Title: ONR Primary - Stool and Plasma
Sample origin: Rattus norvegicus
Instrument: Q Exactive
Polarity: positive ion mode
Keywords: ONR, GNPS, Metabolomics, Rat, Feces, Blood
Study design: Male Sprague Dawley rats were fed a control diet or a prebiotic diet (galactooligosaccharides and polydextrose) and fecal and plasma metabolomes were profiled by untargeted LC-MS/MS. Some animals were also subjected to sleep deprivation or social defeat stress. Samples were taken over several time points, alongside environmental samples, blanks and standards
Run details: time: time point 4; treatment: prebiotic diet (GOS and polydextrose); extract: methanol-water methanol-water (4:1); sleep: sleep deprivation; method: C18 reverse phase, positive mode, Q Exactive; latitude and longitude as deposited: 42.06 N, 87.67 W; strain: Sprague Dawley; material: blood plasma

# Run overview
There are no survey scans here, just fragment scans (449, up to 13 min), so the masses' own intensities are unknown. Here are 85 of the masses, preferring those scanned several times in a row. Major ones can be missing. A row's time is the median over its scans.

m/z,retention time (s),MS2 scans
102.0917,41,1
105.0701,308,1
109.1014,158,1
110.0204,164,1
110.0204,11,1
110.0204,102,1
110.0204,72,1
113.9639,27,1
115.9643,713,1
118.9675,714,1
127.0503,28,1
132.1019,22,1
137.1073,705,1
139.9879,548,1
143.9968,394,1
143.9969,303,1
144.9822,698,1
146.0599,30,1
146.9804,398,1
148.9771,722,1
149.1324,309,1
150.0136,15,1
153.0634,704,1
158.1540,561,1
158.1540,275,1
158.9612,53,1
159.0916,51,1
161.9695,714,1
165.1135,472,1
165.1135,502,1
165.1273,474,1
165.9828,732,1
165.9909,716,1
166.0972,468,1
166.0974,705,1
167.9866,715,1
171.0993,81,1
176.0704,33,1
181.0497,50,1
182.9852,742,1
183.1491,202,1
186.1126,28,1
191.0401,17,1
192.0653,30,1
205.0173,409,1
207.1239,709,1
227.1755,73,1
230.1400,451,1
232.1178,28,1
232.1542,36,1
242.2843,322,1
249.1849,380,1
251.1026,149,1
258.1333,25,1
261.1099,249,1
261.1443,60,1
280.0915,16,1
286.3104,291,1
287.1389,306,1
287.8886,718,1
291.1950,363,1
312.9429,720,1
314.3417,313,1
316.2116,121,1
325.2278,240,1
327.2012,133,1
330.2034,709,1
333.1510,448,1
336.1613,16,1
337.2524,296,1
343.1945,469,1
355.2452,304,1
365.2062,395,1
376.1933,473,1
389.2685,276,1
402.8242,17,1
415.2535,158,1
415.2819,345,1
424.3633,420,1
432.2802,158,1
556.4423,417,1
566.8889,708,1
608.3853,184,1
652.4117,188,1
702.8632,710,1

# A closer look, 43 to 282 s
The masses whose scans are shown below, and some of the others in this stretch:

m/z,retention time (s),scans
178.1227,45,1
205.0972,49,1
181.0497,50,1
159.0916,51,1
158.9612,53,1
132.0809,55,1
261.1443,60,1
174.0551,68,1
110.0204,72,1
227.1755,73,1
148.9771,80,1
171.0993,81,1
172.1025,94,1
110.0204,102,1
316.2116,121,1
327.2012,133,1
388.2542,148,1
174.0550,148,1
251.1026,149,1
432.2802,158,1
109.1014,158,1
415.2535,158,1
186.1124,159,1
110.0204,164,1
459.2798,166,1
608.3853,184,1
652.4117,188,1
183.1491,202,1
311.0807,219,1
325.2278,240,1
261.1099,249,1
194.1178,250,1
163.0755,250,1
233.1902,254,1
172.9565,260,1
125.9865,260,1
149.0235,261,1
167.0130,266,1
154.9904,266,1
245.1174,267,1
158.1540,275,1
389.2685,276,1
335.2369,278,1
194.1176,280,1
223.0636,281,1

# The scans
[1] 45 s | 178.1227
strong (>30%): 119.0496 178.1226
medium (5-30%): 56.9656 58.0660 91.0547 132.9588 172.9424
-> The ion is C11H16NO+.
Assigned peaks:
58.0660 C3H8N+
91.0547 C7H7+ (C4H9NO lost)
119.0496 C8H7O+ (C3H9N lost)
178.1226 C11H16NO+ (precursor)
Ranked candidates for C11H16NO [M]+:
(3-formylphenyl)methyl-trimethylazanium, C[N+](C)(C)Cc1cccc(C=O)c1 34%
(2-formylphenyl)methyl-trimethylazanium, C[N+](C)(C)Cc1ccccc1C=O 27%
trimethyl(phenacyl)azanium, C[N+](C)(C)CC(=O)c1ccccc1 16%
(4-formylphenyl)methyl-trimethylazanium, C[N+](C)(C)Cc1ccc(C=O)cc1 4%
none of these 19%

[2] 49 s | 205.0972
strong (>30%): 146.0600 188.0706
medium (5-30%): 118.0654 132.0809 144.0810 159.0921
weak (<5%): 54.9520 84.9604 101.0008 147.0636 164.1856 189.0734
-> [M+H]+, C11H12N2O2, NC(Cc1c[nH]c2ccccc12)C(=O)O, Tryptophan [level 2] Alternative with the same formula: O=C(O)CNCc1c[nH]c2ccccc12.
Assigned peaks:
118.0654 C8H8N+ (C3H5NO2 lost)
132.0809 C9H10N+ (C2H3NO2 lost)
144.0810 C10H10N+ (CH3NO2 lost)
146.0600 C9H8NO+ (C2H5NO lost)
159.0921 C10H11N2+ (CH2O2 lost)
188.0706 C11H10NO2+ (NH3 lost)

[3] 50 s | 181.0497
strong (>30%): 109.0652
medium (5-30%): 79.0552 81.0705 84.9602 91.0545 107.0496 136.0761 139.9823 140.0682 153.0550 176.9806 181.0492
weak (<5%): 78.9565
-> The ion is C9H9O4+.
Assigned peaks:
79.0552 C6H7+
81.0705 C6H9+ (C3O4 lost)
91.0545 C7H7+ (C2H2O4 lost)
107.0496 C7H7O+ (C2H2O3 lost)
109.0652 C7H9O+ (C2O3 lost)
153.0550 C8H9O3+ (CO lost)
181.0492 C9H9O4+ (precursor)

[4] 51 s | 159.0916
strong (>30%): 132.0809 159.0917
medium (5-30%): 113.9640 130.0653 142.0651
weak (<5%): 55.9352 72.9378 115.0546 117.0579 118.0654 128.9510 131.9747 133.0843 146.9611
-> The ion is C10H11N2+.
Assigned peaks:
115.0546 C9H7+ (CH4N2 lost)
130.0653 C9H8N+ (CH3N lost)
132.0809 C9H10N+ (HCN lost)
142.0651 C10H8N+ (NH3 lost)
159.0917 C10H11N2+ (precursor)

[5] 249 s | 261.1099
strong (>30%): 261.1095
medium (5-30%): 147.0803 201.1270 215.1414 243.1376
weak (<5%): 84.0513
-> Ion formula probably C13H18NaO4+. This ion alone may not settle the call.

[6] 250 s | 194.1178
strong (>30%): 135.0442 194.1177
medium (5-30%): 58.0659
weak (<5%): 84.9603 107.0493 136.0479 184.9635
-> [M]+ of C11H16NO2; best candidate, uncertain: (4-carboxyphenyl)methyl-trimethylazanium, C[N+](C)(C)Cc1ccc(C(=O)O)cc1.
Assigned peaks:
58.0659 C3H8N+
135.0442 C8H7O2+ (C3H9N lost)
194.1177 C11H16NO2+ (precursor)
Ranked candidates for C11H16NO2 [M]+:
(4-carboxyphenyl)methyl-trimethylazanium, C[N+](C)(C)Cc1ccc(C(=O)O)cc1 58%
(3-carboxyphenyl)methyl-trimethylazanium, C[N+](C)(C)Cc1cccc(C(=O)O)c1 6%
none of these 36%

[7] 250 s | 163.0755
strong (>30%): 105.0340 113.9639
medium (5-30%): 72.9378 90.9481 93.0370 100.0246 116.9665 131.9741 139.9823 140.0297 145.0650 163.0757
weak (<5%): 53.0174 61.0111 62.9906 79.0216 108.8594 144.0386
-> The ion is C10H11O2+. Much of the strong signal is not assigned to this ion.

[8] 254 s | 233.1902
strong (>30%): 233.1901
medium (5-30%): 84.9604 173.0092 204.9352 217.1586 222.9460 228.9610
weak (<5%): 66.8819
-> The ion is C16H25O+. This scan alone may not settle the call.

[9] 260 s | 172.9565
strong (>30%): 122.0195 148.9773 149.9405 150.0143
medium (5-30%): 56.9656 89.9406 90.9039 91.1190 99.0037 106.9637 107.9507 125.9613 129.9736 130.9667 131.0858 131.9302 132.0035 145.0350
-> Likely inorganic or metal-containing ion.

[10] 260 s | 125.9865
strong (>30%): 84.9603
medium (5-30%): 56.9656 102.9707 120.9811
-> Reads as calcium adduct ion (CaC3H4NO2+).

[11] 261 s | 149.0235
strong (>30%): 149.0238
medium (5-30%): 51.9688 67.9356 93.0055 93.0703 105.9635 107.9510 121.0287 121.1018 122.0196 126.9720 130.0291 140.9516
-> Ion formula probably C8H5O3+.

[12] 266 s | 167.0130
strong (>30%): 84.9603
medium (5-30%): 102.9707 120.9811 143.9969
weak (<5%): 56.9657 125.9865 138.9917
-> Likely inorganic or metal-containing ion.

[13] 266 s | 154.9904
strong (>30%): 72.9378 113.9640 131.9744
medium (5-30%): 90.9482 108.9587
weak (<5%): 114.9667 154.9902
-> Likely inorganic or metal-containing ion.

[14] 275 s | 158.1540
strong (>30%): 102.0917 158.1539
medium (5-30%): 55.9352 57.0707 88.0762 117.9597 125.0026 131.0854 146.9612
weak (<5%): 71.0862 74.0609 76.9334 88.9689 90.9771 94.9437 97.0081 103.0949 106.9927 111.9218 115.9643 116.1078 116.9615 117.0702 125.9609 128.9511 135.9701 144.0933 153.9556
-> Ion C9H20NO+, likely [M+H]+ of C9H19NO; structure open.
Assigned peaks:
57.0707 C4H9+
71.0862 C5H11+ (C4H9NO lost)
74.0609 C3H8NO+ (C6H12 lost)
88.0762 C4H10NO+ (C5H10 lost)
102.0917 C5H12NO+ (C4H8 lost)
116.1078 C6H14NO+ (C3H6 lost)
158.1539 C9H20NO+ (precursor)

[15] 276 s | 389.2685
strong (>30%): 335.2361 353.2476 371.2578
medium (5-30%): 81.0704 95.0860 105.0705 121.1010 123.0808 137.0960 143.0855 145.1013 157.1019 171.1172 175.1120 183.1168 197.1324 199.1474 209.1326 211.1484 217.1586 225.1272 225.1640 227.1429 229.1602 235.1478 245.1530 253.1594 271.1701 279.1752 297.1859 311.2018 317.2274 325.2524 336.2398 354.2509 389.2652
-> Likely 7-Ketodeoxycholic acid, CC(CCC(=O)O)C1CCC2C3C(=O)CC4CC(O)CCC4(C)C3CC(O)C12C (C24H38O5, [M+H-H2O]+).
Assigned peaks:
81.0704 C6H9+
95.0860 C7H11+
105.0705 C8H9+
121.1010 C9H13+
123.0808 C8H11O+
137.0960 C9H13O+
143.0855 C11H11+
145.1013 C11H13+
157.1019 C12H13+
171.1172 C13H15+
175.1120 C12H15O+
183.1168 C14H15+
197.1324 C15H17+
209.1326 C16H17+
211.1484 C16H19+
217.1586 C15H21O+
225.1640 C17H21+
227.1429 C16H19O+
271.1701 C18H23O2+
311.2018 C21H27O2+
317.2274 C24H29+
325.2524 C23H33O+ (CH2O2 + H2O lost)
353.2476 C24H33O2+ (2 H2O lost)
371.2578 C24H35O3+ (H2O lost)
389.2652 C24H37O4+ (precursor)
Ranked candidates:
7-Ketodeoxycholic acid, CC(CCC(=O)O)C1CCC2C3C(=O)CC4CC(O)CCC4(C)C3CC(O)C12C as [M+H-H2O]+ 74%
9(11),(5beta)-Cholenic acid-3alpha-ol-12-one, CC(CCC(=O)O)C1CCC2C3CCC4CC(O)CCC4(C)C3=CC(=O)C12C as [M+H]+ 4%
none of these 22%

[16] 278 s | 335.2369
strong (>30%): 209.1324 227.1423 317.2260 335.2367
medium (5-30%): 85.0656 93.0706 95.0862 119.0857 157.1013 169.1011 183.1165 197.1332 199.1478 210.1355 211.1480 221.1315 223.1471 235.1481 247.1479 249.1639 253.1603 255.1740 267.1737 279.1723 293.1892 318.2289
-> Ion formula probably C24H31O+. Possibly formed in the source.
Assigned peaks:
85.0656 C5H9O+
93.0706 C7H9+
95.0862 C7H11+
119.0857 C9H11+
157.1013 C12H13+
169.1011 C13H13+
183.1165 C14H15+
197.1332 C15H17+
199.1478 C15H19+
209.1324 C16H17+
211.1480 C16H19+
235.1481 C18H19+
247.1479 C19H19+ (C5H12O lost)
249.1639 C19H21+ (C5H10O lost)
255.1740 C18H23O+ (C6H8 lost)
317.2260 C24H29+ (H2O lost)
335.2367 C24H31O+ (precursor)

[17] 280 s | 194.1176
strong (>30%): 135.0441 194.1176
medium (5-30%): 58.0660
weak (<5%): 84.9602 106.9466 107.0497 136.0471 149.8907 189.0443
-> [M]+ of C11H16NO2; best candidate, uncertain: (4-carboxyphenyl)methyl-trimethylazanium, C[N+](C)(C)Cc1ccc(C(=O)O)cc1.
Assigned peaks:
58.0660 C3H8N+
107.0497 C7H7O+ (C4H9NO lost)
135.0441 C8H7O2+ (C3H9N lost)
194.1176 C11H16NO2+ (precursor)
Ranked candidates for C11H16NO2 [M]+:
(4-carboxyphenyl)methyl-trimethylazanium, C[N+](C)(C)Cc1ccc(C(=O)O)cc1 57%
(3-carboxyphenyl)methyl-trimethylazanium, C[N+](C)(C)Cc1cccc(C(=O)O)c1 6%
none of these 37%

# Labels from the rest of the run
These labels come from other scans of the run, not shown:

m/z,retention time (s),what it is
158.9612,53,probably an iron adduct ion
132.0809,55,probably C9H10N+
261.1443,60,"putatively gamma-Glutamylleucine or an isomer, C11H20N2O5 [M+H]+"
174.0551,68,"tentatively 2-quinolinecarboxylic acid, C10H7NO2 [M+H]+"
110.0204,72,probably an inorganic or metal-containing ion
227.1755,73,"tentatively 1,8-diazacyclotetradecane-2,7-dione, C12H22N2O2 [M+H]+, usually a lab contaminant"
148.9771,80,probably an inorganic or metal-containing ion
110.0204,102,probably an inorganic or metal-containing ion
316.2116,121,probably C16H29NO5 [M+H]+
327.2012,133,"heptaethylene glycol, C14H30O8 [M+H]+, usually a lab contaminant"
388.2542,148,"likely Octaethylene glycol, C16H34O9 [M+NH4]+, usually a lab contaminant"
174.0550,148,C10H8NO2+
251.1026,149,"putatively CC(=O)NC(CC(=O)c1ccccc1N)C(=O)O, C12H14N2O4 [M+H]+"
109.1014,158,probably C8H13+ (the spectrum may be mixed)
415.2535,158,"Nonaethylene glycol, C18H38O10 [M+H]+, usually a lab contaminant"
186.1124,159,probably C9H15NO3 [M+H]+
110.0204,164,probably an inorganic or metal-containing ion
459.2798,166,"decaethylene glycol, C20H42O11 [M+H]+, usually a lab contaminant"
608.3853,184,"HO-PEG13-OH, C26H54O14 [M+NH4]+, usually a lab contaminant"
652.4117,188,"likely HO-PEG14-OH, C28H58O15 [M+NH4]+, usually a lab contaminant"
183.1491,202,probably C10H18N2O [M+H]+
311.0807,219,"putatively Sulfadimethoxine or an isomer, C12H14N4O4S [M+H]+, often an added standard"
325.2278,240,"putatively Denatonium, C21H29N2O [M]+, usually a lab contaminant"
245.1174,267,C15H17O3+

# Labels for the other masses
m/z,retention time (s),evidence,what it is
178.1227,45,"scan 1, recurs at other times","C11H16NO+ (perhaps background, or a peak's tail)"
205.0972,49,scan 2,"putatively Tryptophan or an isomer, C11H12N2O2 [M+H]+"
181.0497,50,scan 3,C9H9O4+
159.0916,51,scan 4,C10H11N2+
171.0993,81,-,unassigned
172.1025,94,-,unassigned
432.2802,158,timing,"probably [M+NH4]+ of the molecule that gives 415.2535 (Nonaethylene glycol), usually a lab contaminant"
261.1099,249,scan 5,tentatively C13H18NaO4+
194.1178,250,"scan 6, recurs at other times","tentatively (4-carboxyphenyl)methyl-trimethylazanium, C11H16NO2 [M]+, usually a lab contaminant (perhaps background, or a peak's tail)"
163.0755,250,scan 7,probably C10H11O2+ (the spectrum may be mixed)
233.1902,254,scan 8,probably C16H25O+
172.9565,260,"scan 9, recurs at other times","probably an inorganic or metal-containing ion (perhaps background, or a peak's tail)"
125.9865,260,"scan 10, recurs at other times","probably a calcium adduct ion (perhaps background, or a peak's tail)"
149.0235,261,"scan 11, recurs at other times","tentatively C8H5O3+ (perhaps background, or a peak's tail)"
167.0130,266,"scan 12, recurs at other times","probably an inorganic or metal-containing ion (perhaps background, or a peak's tail)"
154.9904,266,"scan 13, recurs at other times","probably an inorganic or metal-containing ion (perhaps background, or a peak's tail)"
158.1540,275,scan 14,probably C9H19NO [M+H]+
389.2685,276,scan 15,"likely 7-Ketodeoxycholic acid, C24H38O5 [M+H-H2O]+"
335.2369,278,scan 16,tentatively C24H31O+
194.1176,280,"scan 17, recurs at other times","tentatively (4-carboxyphenyl)methyl-trimethylazanium, C11H16NO2 [M]+, usually a lab contaminant (perhaps background, or a peak's tail)"
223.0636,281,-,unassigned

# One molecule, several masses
- At 158 s, 2 masses probably come from one molecule, Nonaethylene glycol (C18H38O10), usually a lab contaminant: 415.2535 [M+H]+ and 432.2802 [M+NH4]+.